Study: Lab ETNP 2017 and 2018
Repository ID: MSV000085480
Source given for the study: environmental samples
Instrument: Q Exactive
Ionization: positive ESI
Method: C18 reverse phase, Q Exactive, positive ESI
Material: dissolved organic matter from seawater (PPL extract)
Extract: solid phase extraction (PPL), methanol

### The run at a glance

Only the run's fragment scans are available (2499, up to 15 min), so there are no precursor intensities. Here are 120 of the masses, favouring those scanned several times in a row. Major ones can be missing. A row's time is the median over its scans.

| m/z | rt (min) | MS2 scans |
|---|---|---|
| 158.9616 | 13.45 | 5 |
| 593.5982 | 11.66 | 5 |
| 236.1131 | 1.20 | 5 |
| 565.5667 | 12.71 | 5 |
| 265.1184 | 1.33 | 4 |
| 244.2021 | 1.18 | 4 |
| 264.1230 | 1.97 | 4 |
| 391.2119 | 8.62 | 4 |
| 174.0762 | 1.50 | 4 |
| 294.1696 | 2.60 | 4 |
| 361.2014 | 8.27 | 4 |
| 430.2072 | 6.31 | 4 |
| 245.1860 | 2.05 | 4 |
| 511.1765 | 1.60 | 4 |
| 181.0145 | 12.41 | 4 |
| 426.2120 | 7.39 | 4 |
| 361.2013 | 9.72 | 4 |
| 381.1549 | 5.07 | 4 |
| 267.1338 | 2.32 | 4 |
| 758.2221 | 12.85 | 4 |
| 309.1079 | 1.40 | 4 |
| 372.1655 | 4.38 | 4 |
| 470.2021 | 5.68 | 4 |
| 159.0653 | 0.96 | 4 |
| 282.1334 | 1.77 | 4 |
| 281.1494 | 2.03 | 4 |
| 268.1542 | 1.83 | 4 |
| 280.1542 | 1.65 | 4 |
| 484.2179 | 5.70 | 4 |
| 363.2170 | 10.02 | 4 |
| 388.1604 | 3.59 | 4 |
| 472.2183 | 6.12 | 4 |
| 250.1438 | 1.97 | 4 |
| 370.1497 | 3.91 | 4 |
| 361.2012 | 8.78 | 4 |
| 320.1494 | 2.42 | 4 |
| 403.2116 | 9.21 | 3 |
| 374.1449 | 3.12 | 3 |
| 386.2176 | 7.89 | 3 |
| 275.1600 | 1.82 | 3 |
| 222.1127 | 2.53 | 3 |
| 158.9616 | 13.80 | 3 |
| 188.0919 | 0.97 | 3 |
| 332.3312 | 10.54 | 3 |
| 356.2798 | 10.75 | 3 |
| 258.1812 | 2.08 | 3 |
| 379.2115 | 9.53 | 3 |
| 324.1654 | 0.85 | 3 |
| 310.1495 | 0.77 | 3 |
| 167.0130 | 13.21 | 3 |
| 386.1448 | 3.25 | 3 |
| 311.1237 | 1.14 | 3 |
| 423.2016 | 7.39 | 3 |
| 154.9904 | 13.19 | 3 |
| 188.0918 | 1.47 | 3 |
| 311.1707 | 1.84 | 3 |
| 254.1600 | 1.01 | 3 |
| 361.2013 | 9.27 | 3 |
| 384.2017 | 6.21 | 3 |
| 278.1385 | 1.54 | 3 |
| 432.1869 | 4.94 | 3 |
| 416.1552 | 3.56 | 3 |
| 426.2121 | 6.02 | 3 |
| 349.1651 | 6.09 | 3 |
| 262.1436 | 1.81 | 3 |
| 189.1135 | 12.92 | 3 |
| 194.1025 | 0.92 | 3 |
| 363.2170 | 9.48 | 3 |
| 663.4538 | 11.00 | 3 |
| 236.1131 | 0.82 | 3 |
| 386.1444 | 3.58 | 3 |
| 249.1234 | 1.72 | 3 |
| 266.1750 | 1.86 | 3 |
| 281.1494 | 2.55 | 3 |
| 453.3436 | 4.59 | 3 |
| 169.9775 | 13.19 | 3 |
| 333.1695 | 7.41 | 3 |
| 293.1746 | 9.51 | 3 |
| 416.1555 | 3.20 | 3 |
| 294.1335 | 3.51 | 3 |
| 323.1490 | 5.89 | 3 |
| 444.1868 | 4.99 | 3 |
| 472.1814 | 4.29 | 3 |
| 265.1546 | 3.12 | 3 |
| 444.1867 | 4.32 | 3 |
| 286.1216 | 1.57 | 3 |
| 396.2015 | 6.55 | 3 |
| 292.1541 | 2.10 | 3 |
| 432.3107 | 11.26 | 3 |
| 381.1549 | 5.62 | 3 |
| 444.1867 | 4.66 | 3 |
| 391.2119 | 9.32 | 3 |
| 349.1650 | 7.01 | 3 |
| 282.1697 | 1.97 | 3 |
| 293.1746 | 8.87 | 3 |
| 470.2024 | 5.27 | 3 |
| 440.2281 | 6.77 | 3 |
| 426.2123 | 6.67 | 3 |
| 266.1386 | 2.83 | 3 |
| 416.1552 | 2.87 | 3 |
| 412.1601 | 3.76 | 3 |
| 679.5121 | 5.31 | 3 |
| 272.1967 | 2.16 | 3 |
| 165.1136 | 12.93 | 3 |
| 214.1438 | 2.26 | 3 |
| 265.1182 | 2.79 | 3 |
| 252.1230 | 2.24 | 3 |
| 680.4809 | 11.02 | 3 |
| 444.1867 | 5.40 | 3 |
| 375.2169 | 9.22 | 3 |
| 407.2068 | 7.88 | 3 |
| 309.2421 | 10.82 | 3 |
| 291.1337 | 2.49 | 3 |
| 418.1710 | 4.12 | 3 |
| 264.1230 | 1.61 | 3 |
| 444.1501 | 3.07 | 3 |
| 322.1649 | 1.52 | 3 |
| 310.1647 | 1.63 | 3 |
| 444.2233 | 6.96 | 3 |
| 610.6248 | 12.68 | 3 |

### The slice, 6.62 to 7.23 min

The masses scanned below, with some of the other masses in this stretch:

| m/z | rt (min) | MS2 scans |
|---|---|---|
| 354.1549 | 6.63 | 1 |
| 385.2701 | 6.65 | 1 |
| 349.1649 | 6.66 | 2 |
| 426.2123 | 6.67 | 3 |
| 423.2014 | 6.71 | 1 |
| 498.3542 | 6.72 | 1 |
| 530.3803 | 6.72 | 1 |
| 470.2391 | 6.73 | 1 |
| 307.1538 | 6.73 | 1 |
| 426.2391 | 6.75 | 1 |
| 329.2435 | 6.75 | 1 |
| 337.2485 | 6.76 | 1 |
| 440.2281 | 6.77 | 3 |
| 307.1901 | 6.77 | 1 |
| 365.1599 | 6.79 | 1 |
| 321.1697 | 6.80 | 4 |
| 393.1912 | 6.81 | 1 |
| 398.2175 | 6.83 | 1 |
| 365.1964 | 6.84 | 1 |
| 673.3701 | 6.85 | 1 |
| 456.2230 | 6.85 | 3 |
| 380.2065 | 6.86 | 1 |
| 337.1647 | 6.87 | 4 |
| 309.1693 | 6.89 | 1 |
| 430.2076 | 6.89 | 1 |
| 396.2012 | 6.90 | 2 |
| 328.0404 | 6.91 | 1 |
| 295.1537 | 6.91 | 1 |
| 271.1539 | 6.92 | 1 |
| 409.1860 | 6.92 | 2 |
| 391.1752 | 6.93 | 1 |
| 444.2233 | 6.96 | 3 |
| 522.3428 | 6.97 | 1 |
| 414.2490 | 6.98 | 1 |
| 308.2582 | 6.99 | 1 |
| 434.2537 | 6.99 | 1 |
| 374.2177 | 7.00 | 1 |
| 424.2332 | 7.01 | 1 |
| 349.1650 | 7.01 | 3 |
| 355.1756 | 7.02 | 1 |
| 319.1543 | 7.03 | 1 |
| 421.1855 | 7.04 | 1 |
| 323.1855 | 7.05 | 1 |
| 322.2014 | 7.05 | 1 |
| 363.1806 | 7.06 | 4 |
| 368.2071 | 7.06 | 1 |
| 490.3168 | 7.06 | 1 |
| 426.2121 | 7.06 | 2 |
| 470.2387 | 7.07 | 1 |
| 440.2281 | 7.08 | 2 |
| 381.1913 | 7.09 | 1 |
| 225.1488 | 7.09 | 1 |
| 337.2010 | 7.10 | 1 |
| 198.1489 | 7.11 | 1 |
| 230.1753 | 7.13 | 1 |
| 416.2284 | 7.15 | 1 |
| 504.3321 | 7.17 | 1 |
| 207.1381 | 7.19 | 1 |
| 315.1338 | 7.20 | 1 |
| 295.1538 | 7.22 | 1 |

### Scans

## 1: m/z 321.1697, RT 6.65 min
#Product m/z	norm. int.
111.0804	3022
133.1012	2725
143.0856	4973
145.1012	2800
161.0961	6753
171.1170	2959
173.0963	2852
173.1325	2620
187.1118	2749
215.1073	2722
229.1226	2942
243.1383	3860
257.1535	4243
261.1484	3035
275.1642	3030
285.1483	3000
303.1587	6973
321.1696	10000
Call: Composition C18H25O5+; not identified further.
Peak formulas, by exact mass:
321.1696 = precursor
303.1587 = C18H23O4+ (H2O lost)
285.1483 = C18H21O3+ (2 H2O lost)
275.1642 = C17H23O3+ (CH2O2 lost)
261.1484 = C16H21O3+ (C2H4O2 lost)
257.1535 = C17H21O2+ (CH2O2 + H2O lost)
243.1383 = C16H19O2+ (C2H6O3 lost)
229.1226 = C15H17O2+ (C3H8O3 lost)
215.1073 = C14H15O2+ (C4H10O3 lost)
187.1118 = C13H15O+ (C5H10O4 lost)
173.1325 = C13H17+ (C5H8O5 lost)
173.0963 = C12H13O+ (C6H12O4 lost)
171.1170 = C13H15+ (C5H10O5 lost)
161.0961 = C11H13O+ (C7H12O4 lost)
143.0856 = C11H11+ (C7H14O5 lost)
111.0804 = C7H11O+

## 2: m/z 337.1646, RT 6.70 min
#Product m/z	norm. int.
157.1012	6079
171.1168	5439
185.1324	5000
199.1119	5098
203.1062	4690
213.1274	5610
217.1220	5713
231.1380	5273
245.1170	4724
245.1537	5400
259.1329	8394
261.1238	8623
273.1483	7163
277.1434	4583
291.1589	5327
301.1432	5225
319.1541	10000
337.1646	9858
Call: Likely formula C18H24O6 ([M+H]+, ion C18H25O6+).
Peak formulas, by exact mass:
337.1646 = precursor
319.1541 = C18H23O5+ (H2O lost)
301.1432 = C18H21O4+ (2 H2O lost)
291.1589 = C17H23O4+ (CH2O2 lost)
277.1434 = C16H21O4+ (C2H4O2 lost)
273.1483 = C17H21O3+ (CH2O2 + H2O lost)
259.1329 = C16H19O3+ (C2H6O3 lost)
245.1537 = C16H21O2+ (C2H4O4 lost)
245.1170 = C15H17O3+ (C3H8O3 lost)
231.1380 = C15H19O2+ (C3H6O4 lost)
217.1220 = C14H17O2+ (C4H8O4 lost)
213.1274 = C15H17O+ (C3H8O5 lost)
203.1062 = C13H15O2+ (C5H10O4 lost)
199.1119 = C14H15O+ (C4H10O5 lost)
185.1324 = C14H17+ (C4H8O6 lost)
171.1168 = C13H15+ (C5H10O6 lost)
157.1012 = C12H13+ (C6H12O6 lost)

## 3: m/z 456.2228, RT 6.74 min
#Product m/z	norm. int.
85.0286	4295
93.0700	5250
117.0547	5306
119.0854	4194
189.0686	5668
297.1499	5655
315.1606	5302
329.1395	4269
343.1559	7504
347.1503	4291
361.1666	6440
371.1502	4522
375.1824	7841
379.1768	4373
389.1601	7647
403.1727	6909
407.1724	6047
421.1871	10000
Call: Likely formula C22H30O9 ([M+NH4]+, ion C22H34NO9+).
Peak formulas, by exact mass:
421.1871 = C22H29O8+ (H2O + NH3 lost)
389.1601 = C21H25O7+
379.1768 = C20H27O7+ (C2H7NO2 lost)
371.1502 = C21H23O6+
347.1503 = C19H23O6+
329.1395 = C19H21O5+
119.0854 = C9H11+
117.0547 = C5H9O3+
93.0700 = C7H9+
85.0286 = C4H5O2+

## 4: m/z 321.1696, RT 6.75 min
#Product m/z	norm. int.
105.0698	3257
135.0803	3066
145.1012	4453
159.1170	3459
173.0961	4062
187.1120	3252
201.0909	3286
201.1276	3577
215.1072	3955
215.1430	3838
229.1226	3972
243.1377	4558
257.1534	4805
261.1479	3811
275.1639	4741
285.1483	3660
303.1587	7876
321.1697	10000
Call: Likely formula C18H24O5 ([M+H]+, ion C18H25O5+).
Peak formulas, by exact mass:
321.1697 = precursor
303.1587 = C18H23O4+ (H2O lost)
285.1483 = C18H21O3+ (2 H2O lost)
275.1639 = C17H23O3+ (CH2O2 lost)
261.1479 = C16H21O3+ (C2H4O2 lost)
257.1534 = C17H21O2+ (CH2O2 + H2O lost)
243.1377 = C16H19O2+ (C2H6O3 lost)
229.1226 = C15H17O2+ (C3H8O3 lost)
215.1430 = C15H19O+ (C3H6O4 lost)
215.1072 = C14H15O2+ (C4H10O3 lost)
201.1276 = C14H17O+ (C4H8O4 lost)
201.0909 = C13H13O2+ (C5H12O3 lost)
187.1120 = C13H15O+ (C5H10O4 lost)
173.0961 = C12H13O+ (C6H12O4 lost)
159.1170 = C12H15+ (C6H10O5 lost)
135.0803 = C9H11O+ (C9H14O4 lost)
105.0698 = C8H9+

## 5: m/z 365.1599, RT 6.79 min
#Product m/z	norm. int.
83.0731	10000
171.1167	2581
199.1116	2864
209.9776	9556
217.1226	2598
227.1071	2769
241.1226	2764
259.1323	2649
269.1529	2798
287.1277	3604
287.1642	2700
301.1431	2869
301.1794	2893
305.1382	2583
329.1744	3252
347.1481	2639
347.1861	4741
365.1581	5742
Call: Likely formula C19H24O7 ([M+H]+, ion C19H25O7+).
Peak formulas, by exact mass:
365.1581 = precursor
347.1481 = C19H23O6+ (H2O lost)
305.1382 = C17H21O5+ (C2H4O2 lost)
301.1431 = C18H21O4+ (CH2O2 + H2O lost)
287.1642 = C18H23O3+ (CH2O4 lost)
287.1277 = C17H19O4+ (C2H6O3 lost)
269.1529 = C18H21O2+ (CH4O5 lost)
259.1323 = C16H19O3+ (C3H6O4 lost)
241.1226 = C16H17O2+ (C3H8O5 lost)
227.1071 = C15H15O2+ (C4H10O5 lost)
217.1226 = C14H17O2+ (C5H8O5 lost)
199.1116 = C14H15O+ (C5H10O6 lost)
171.1167 = C13H15+ (C6H10O7 lost)

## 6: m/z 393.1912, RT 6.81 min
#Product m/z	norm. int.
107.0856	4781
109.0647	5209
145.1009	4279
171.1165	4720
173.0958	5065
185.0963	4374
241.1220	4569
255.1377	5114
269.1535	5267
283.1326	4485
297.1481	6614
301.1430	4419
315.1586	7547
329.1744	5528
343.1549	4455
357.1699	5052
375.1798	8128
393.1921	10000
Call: Likely formula C21H28O7 ([M+H]+, ion C21H29O7+).
Peak formulas, by exact mass:
393.1921 = precursor
375.1798 = C21H27O6+ (H2O lost)
357.1699 = C21H25O5+ (2 H2O lost)
343.1549 = C20H23O5+
329.1744 = C20H25O4+ (CH2O2 + H2O lost)
315.1586 = C19H23O4+ (C2H6O3 lost)
301.1430 = C18H21O4+ (C3H8O3 lost)
297.1481 = C19H21O3+
283.1326 = C18H19O3+
269.1535 = C18H21O2+ (C3H8O5 lost)
255.1377 = C17H19O2+ (C4H10O5 lost)
241.1220 = C16H17O2+ (C5H12O5 lost)
185.0963 = C13H13O+
173.0958 = C12H13O+
171.1165 = C13H15+
109.0647 = C7H9O+
107.0856 = C8H11+

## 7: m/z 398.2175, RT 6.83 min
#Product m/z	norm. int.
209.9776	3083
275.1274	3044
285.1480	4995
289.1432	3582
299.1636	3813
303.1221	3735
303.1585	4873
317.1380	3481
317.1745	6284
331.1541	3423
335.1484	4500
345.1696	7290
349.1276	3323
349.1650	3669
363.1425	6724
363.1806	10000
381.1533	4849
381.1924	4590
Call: Likely formula C20H28O7 ([M+NH4]+, ion C20H32NO7+).
Peak formulas, by exact mass:
381.1924 = C20H29O7+ (NH3 lost)
363.1806 = C20H27O6+ (H2O + NH3 lost)
349.1650 = C19H25O6+
345.1696 = C20H25O5+ (2 H2O + NH3 lost)
335.1484 = C18H23O6+
331.1541 = C19H23O5+
317.1745 = C19H25O4+
317.1380 = C18H21O5+
303.1585 = C18H23O4+
303.1221 = C17H19O5+
299.1636 = C19H23O3+
289.1432 = C17H21O4+
285.1480 = C18H21O3+

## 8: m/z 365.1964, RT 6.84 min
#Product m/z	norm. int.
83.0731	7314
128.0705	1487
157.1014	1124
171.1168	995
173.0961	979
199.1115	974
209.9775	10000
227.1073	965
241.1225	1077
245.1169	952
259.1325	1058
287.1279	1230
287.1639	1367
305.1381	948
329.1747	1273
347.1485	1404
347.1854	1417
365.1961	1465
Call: Likely formula C20H28O6 ([M+H]+, ion C20H29O6+). Much of the strong signal is not assigned to this ion.

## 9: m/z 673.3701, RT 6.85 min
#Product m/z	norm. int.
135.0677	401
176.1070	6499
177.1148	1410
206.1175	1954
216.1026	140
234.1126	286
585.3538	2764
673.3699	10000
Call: Tentative formulas, best first: C36H53N2O10+ 0.20.

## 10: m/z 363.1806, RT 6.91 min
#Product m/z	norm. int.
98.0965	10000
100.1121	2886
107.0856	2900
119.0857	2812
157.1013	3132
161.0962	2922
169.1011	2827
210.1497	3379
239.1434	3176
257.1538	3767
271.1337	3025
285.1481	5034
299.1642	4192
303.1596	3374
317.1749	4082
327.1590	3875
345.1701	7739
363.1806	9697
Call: Likely formula C20H26O6 ([M+H]+, ion C20H27O6+).
Peak formulas, by exact mass:
363.1806 = precursor
345.1701 = C20H25O5+ (H2O lost)
327.1590 = C20H23O4+ (2 H2O lost)
317.1749 = C19H25O4+ (CH2O2 lost)
303.1596 = C18H23O4+ (C2H4O2 lost)
299.1642 = C19H23O3+ (CH2O2 + H2O lost)
285.1481 = C18H21O3+ (C2H6O3 lost)
271.1337 = C17H19O3+ (C3H8O3 lost)
257.1538 = C17H21O2+ (C3H6O4 lost)
239.1434 = C17H19O+ (C3H8O5 lost)
169.1011 = C13H13+ (C7H14O6 lost)
161.0962 = C11H13O+
157.1013 = C12H13+
119.0857 = C9H11+
107.0856 = C8H11+

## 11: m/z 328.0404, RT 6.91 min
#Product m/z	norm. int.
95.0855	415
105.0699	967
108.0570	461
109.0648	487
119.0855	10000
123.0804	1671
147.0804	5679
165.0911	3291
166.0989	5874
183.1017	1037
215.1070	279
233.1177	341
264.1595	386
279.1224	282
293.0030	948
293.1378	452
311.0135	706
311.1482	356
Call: Tentative formulas, best first: C14H15ClNO4S+ 0.38. Small ions: 123.0804 C8H11O+, 119.0855 C9H11+, 105.0699 C8H9+.

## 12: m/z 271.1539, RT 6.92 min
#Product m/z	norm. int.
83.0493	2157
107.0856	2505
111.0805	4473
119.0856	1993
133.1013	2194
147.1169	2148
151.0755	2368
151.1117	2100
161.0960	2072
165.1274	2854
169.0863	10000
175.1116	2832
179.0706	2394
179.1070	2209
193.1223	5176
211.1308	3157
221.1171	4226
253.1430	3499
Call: Composition C14H23O5+; not identified further.
Peak formulas, by exact mass:
253.1430 = C14H21O4+ (H2O lost)
221.1171 = C13H17O3+
193.1223 = C12H17O2+ (C2H6O3 lost)
179.1070 = C11H15O2+ (C3H8O3 lost)
175.1116 = C12H15O+
169.0863 = C9H13O3+ (C5H10O2 lost)
165.1274 = C11H17O+ (C3H6O4 lost)
161.0960 = C11H13O+
151.1117 = C10H15O+ (C4H8O4 lost)
151.0755 = C9H11O2+ (C5H12O3 lost)
147.1169 = C11H15+ (C3H8O5 lost)
119.0856 = C9H11+ (C5H12O5 lost)
111.0805 = C7H11O+ (C7H12O4 lost)
107.0856 = C8H11+ (C6H12O5 lost)
83.0493 = C5H7O+ (C9H16O4 lost)

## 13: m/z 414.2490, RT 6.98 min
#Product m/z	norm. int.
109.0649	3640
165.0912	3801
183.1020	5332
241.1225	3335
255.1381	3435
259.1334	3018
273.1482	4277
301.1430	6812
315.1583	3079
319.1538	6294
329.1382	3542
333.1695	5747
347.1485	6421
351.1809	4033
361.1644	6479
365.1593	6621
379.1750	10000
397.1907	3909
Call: Composition C21H36NO7+; not identified further. This scan alone may not settle the call.
Peak formulas, by exact mass:
351.1809 = C19H27O6+
333.1695 = C19H25O5+
319.1538 = C18H23O5+
315.1583 = C19H23O4+
301.1430 = C18H21O4+
183.1020 = C10H15O3+
165.0912 = C10H13O2+
109.0649 = C7H9O+

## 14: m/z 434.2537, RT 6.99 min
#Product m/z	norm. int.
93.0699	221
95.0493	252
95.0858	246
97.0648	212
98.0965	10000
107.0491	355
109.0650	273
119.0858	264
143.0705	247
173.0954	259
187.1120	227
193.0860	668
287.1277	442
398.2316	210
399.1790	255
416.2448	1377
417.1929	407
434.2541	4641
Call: Likely formula C24H35NO6 ([M+H]+, ion C24H36NO6+).
Candidates for C24H35NO6 [M+H]+, with the chance of each:
0.11 CC1=CC2OC(=O)C(CN3CCCCC3)C2C(OC(=O)C(C)C)CC(C)(O)C=CC1=O
0.89 something else
Peak formulas, by exact mass:
434.2541 = precursor
416.2448 = C24H34NO5+ (H2O lost)
287.1277 = C17H19O4+ (C7H17NO2 lost)
193.0860 = C11H13O3+
98.0965 = C6H12N+

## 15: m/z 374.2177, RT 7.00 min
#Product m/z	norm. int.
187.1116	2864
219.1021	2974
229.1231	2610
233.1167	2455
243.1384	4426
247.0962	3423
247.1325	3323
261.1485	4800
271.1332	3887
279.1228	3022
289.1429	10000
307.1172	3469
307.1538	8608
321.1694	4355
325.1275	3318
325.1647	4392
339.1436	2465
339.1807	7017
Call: Likely formula C18H28O7 ([M+NH4]+, ion C18H32NO7+).
Peak formulas, by exact mass:
339.1807 = C18H27O6+ (H2O + NH3 lost)
325.1647 = C17H25O6+
321.1694 = C18H25O5+ (2 H2O + NH3 lost)
307.1538 = C17H23O5+
289.1429 = C17H21O4+
279.1228 = C15H19O5+
271.1332 = C17H19O3+
261.1485 = C16H21O3+
247.1325 = C15H19O3+
243.1384 = C16H19O2+
229.1231 = C15H17O2+
187.1116 = C13H15O+

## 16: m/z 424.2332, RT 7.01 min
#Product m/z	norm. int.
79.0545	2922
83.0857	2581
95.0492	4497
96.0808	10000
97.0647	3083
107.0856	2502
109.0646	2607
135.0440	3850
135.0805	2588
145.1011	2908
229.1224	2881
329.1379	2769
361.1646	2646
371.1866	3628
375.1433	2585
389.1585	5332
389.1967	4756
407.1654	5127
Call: Composition C22H34NO7+; not identified further.
Peak formulas, by exact mass:
389.1967 = C22H29O6+ (H2O + NH3 lost)
371.1866 = C22H27O5+ (2 H2O + NH3 lost)
361.1646 = C20H25O6+
329.1379 = C19H21O5+
229.1224 = C15H17O2+ (C7H17NO5 lost)
135.0805 = C9H11O+
135.0440 = C8H7O2+
109.0646 = C7H9O+
107.0856 = C8H11+
97.0647 = C6H9O+
95.0492 = C6H7O+
83.0857 = C6H11+
79.0545 = C6H7+

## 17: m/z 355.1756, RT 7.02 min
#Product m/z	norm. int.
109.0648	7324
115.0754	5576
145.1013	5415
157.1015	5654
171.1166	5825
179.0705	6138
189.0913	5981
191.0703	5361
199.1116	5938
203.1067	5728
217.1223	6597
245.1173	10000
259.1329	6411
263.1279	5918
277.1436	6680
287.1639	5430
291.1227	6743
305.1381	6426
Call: Likely formula C18H26O7 ([M+H]+, ion C18H27O7+).
Peak formulas, by exact mass:
305.1381 = C17H21O5+
291.1227 = C16H19O5+
277.1436 = C16H21O4+ (C2H6O3 lost)
263.1279 = C15H19O4+ (C3H8O3 lost)
259.1329 = C16H19O3+
245.1173 = C15H17O3+
217.1223 = C14H17O2+ (C4H10O5 lost)
203.1067 = C13H15O2+ (C5H12O5 lost)
191.0703 = C11H11O3+ (C7H16O4 lost)
189.0913 = C12H13O2+ (C6H14O5 lost)
179.0705 = C10H11O3+ (C8H16O4 lost)
171.1166 = C13H15+ (C5H12O7 lost)
157.1015 = C12H13+ (C6H14O7 lost)
115.0754 = C6H11O2+
109.0648 = C7H9O+

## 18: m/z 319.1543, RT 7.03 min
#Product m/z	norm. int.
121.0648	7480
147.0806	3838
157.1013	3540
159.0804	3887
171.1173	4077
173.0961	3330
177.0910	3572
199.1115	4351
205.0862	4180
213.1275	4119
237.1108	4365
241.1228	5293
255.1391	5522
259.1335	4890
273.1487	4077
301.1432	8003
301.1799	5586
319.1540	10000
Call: Likely formula C18H22O5 ([M+H]+, ion C18H23O5+).
Peak formulas, by exact mass:
319.1540 = precursor
301.1432 = C18H21O4+ (H2O lost)
273.1487 = C17H21O3+ (CH2O2 lost)
259.1335 = C16H19O3+ (C2H4O2 lost)
255.1391 = C17H19O2+ (CH2O2 + H2O lost)
241.1228 = C16H17O2+ (C2H6O3 lost)
213.1275 = C15H17O+ (C3H6O4 lost)
205.0862 = C12H13O3+ (C6H10O2 lost)
199.1115 = C14H15O+ (C4H8O4 lost)
177.0910 = C11H13O2+ (C7H10O3 lost)
173.0961 = C12H13O+ (C6H10O4 lost)
171.1173 = C13H15+ (C5H8O5 lost)
159.0804 = C11H11O+ (C7H12O4 lost)
157.1013 = C12H13+ (C6H10O5 lost)
147.0806 = C10H11O+ (C8H12O4 lost)
121.0648 = C8H9O+ (C10H14O4 lost)

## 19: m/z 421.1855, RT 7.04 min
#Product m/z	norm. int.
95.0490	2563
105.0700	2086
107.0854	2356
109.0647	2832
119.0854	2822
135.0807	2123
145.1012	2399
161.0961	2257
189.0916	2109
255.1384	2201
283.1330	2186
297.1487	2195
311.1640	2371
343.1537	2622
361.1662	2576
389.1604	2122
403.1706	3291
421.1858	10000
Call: Likely formula C22H28O8 ([M+H]+, ion C22H29O8+).
Peak formulas, by exact mass:
421.1858 = precursor
389.1604 = C21H25O7+ (CH4O lost)
343.1537 = C20H23O5+ (C2H6O3 lost)
311.1640 = C20H23O3+ (C2H6O5 lost)
297.1487 = C19H21O3+ (C3H8O5 lost)
283.1330 = C18H19O3+ (C4H10O5 lost)
255.1384 = C17H19O2+ (C5H10O6 lost)
189.0916 = C12H13O2+
161.0961 = C11H13O+
135.0807 = C9H11O+
119.0854 = C9H11+
109.0647 = C7H9O+
107.0854 = C8H11+
105.0700 = C8H9+
95.0490 = C6H7O+

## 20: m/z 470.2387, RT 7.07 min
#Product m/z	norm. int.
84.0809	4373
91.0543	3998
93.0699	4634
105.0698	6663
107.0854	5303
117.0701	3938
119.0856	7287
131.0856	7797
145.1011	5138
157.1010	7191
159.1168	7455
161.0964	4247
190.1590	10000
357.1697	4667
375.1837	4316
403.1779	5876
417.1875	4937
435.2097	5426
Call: Tentative composition C23H36NO9+.
Peak formulas, by exact mass:
357.1697 = C21H25O5+
190.1590 = C13H20N+
161.0964 = C11H13O+
159.1168 = C12H15+
157.1010 = C12H13+
131.0856 = C10H11+
119.0856 = C9H11+
117.0701 = C9H9+
107.0854 = C8H11+
105.0698 = C8H9+
93.0699 = C7H9+
91.0543 = C7H7+

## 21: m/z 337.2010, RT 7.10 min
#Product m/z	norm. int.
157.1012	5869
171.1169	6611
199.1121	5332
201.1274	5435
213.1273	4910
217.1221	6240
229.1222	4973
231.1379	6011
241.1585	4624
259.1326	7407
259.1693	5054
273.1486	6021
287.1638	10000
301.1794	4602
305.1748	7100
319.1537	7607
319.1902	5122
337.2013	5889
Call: Likely formula C19H28O5 ([M+H]+, ion C19H29O5+).
Peak formulas, by exact mass:
337.2013 = precursor
319.1902 = C19H27O4+ (H2O lost)
305.1748 = C18H25O4+ (CH4O lost)
301.1794 = C19H25O3+ (2 H2O lost)
287.1638 = C18H23O3+
273.1486 = C17H21O3+
259.1693 = C17H23O2+ (C2H6O3 lost)
259.1326 = C16H19O3+
241.1585 = C17H21O+
231.1379 = C15H19O2+ (C4H10O3 lost)
217.1221 = C14H17O2+ (C5H12O3 lost)
201.1274 = C14H17O+ (C5H12O4 lost)
171.1169 = C13H15+ (C6H14O5 lost)
157.1012 = C12H13+ (C7H16O5 lost)

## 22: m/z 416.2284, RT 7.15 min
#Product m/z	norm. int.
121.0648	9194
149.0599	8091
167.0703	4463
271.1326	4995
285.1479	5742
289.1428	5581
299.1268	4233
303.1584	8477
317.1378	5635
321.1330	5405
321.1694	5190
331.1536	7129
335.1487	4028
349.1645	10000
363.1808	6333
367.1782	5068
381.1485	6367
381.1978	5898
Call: Likely formula C20H30O8 ([M+NH4]+, ion C20H34NO8+).
Peak formulas, by exact mass:
363.1808 = C20H27O6+ (2 H2O + NH3 lost)
349.1645 = C19H25O6+
335.1487 = C18H23O6+
331.1536 = C19H23O5+
321.1694 = C18H25O5+
321.1330 = C17H21O6+
317.1378 = C18H21O5+
303.1584 = C18H23O4+
299.1268 = C18H19O4+
289.1428 = C17H21O4+
285.1479 = C18H21O3+
271.1326 = C17H19O3+
167.0703 = C9H11O3+
149.0599 = C9H9O2+
121.0648 = C8H9O+

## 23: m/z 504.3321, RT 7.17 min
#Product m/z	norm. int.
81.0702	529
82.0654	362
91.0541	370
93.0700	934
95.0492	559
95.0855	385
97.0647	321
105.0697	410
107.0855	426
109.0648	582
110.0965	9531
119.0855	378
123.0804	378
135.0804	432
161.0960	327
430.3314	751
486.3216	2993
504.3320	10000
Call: Composition C29H46NO6+; not identified further.
Peak formulas, by exact mass:
504.3320 = precursor
486.3216 = C29H44NO5+ (H2O lost)
430.3314 = C27H44NO3+ (C2H2O3 lost)
135.0804 = C9H11O+
110.0965 = C7H12N+
109.0648 = C7H9O+
107.0855 = C8H11+
105.0697 = C8H9+
95.0855 = C7H11+
95.0492 = C6H7O+
93.0700 = C7H9+
81.0702 = C6H9+

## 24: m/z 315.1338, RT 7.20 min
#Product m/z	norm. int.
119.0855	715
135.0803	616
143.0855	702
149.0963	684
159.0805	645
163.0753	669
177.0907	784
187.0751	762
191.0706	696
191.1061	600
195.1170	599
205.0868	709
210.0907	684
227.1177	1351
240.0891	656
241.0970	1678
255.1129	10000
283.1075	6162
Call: Likely formula C17H18N2O4 ([M+H]+, ion C17H19N2O4+).
Peak formulas, by exact mass:
283.1075 = C16H15N2O3+ (CH4O lost)
255.1129 = C15H15N2O2+ (C2H4O2 lost)
241.0970 = C14H13N2O2+ (C3H6O2 lost)
227.1177 = C14H15N2O+ (C3H4O3 lost)
210.0907 = C14H12NO+ (C3H7NO3 lost)
205.0868 = C12H13O3+ (C5H6N2O lost)
195.1170 = C15H15+ (C2H4N2O4 lost)
191.1061 = C12H15O2+ (C5H4N2O2 lost)
191.0706 = C11H11O3+ (C6H8N2O lost)
187.0751 = C12H11O2+ (C5H8N2O2 lost)
177.0907 = C11H13O2+ (C6H6N2O2 lost)
163.0753 = C10H11O2+ (C7H8N2O2 lost)
159.0805 = C11H11O+ (C6H8N2O3 lost)
149.0963 = C10H13O+ (C7H6N2O3 lost)
143.0855 = C11H11+ (C6H8N2O4 lost)
135.0803 = C9H11O+ (C8H8N2O3 lost)
119.0855 = C9H11+ (C8H8N2O4 lost)

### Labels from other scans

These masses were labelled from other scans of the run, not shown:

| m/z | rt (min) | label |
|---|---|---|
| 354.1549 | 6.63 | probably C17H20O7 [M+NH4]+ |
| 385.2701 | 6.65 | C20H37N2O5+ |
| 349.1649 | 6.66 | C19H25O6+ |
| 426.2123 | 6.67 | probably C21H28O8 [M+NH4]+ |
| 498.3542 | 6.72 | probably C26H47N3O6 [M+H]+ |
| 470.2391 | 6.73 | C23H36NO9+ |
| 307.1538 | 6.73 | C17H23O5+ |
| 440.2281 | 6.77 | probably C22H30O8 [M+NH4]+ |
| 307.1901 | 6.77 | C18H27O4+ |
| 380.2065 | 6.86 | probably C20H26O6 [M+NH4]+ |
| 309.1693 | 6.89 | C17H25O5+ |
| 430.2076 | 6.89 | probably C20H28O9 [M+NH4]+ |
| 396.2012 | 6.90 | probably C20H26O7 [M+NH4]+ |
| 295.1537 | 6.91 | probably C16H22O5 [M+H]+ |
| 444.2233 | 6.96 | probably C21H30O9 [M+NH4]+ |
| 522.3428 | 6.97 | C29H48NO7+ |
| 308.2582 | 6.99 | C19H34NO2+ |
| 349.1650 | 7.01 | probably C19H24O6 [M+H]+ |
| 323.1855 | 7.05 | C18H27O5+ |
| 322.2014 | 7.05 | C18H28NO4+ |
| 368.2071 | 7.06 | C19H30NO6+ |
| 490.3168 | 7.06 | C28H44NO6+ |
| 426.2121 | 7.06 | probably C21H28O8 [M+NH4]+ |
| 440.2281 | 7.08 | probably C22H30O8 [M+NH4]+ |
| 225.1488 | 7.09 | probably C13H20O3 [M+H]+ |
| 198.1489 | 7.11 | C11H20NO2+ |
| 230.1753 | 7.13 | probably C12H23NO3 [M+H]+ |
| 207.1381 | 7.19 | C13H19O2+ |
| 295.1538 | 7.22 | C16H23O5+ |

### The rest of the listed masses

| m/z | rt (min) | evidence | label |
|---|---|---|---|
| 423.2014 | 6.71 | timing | probably [M+H]+ of the molecule that gives 440.2281 (C22H30O8) |
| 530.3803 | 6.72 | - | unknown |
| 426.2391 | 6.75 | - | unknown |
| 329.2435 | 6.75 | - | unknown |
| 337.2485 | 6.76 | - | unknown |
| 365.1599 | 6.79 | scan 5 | probably C19H24O7 [M+H]+ |
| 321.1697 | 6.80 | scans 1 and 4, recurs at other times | probably C18H24O5 [M+H]+ (perhaps background, or a peak's tail) |
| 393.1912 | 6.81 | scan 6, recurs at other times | probably C21H28O7 [M+H]+ (perhaps background, or a peak's tail) |
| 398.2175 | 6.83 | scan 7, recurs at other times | probably C20H28O7 [M+NH4]+ (perhaps background, or a peak's tail) |
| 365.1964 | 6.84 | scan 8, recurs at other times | probably C20H28O6 [M+H]+ (the spectrum may be mixed) (perhaps background, or a peak's tail) |
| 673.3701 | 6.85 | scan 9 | unknown |
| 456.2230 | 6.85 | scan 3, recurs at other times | probably C22H30O9 [M+NH4]+ (perhaps background, or a peak's tail) |
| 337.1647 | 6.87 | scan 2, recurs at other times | probably C18H24O6 [M+H]+ (perhaps background, or a peak's tail) |
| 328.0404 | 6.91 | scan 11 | unknown |
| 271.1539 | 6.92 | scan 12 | C14H23O5+ |
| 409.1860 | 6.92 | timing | probably [M+H-H2O]+ of the molecule that gives 444.2233 (C21H30O9) |
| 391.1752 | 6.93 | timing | probably [M+H-2H2O]+ of the molecule that gives 444.2233 (C21H30O9) |
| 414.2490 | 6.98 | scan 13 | probably C21H36NO7+ |
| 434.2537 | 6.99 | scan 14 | probably C24H35NO6 [M+H]+ |
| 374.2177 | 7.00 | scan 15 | probably C18H28O7 [M+NH4]+ |
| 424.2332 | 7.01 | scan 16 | C22H34NO7+ |
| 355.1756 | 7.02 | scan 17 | probably C18H26O7 [M+H]+ |
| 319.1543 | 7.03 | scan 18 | probably C18H22O5 [M+H]+ |
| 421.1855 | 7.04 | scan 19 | probably C22H28O8 [M+H]+ |
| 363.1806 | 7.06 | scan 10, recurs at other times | probably C20H26O6 [M+H]+ (perhaps background, or a peak's tail) |
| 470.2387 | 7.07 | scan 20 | tentatively C23H36NO9+ |
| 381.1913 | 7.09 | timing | probably [M+H-H2O]+ of the molecule that gives 416.2284 (C20H30O8) |
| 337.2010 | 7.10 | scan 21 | probably C19H28O5 [M+H]+ |
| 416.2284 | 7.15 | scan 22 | probably C20H30O8 [M+NH4]+ |
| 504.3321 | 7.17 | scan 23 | C29H46NO6+ |
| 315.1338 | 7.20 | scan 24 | probably C17H18N2O4 [M+H]+ |

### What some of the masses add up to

- At 6.77 min, 2 masses probably come from one molecule, C22H30O8: 440.2281 [M+NH4]+ and 423.2014 [M+H]+.
- At 6.96 min, 3 masses probably come from one molecule, C21H30O9: 444.2233 [M+NH4]+, 409.1860 [M+H-H2O]+ and 391.1752 [M+H-2H2O]+.
- At 7.15 min, 2 masses probably come from one molecule, C20H30O8: 416.2284 [M+NH4]+ and 381.1913 [M+H-H2O]+.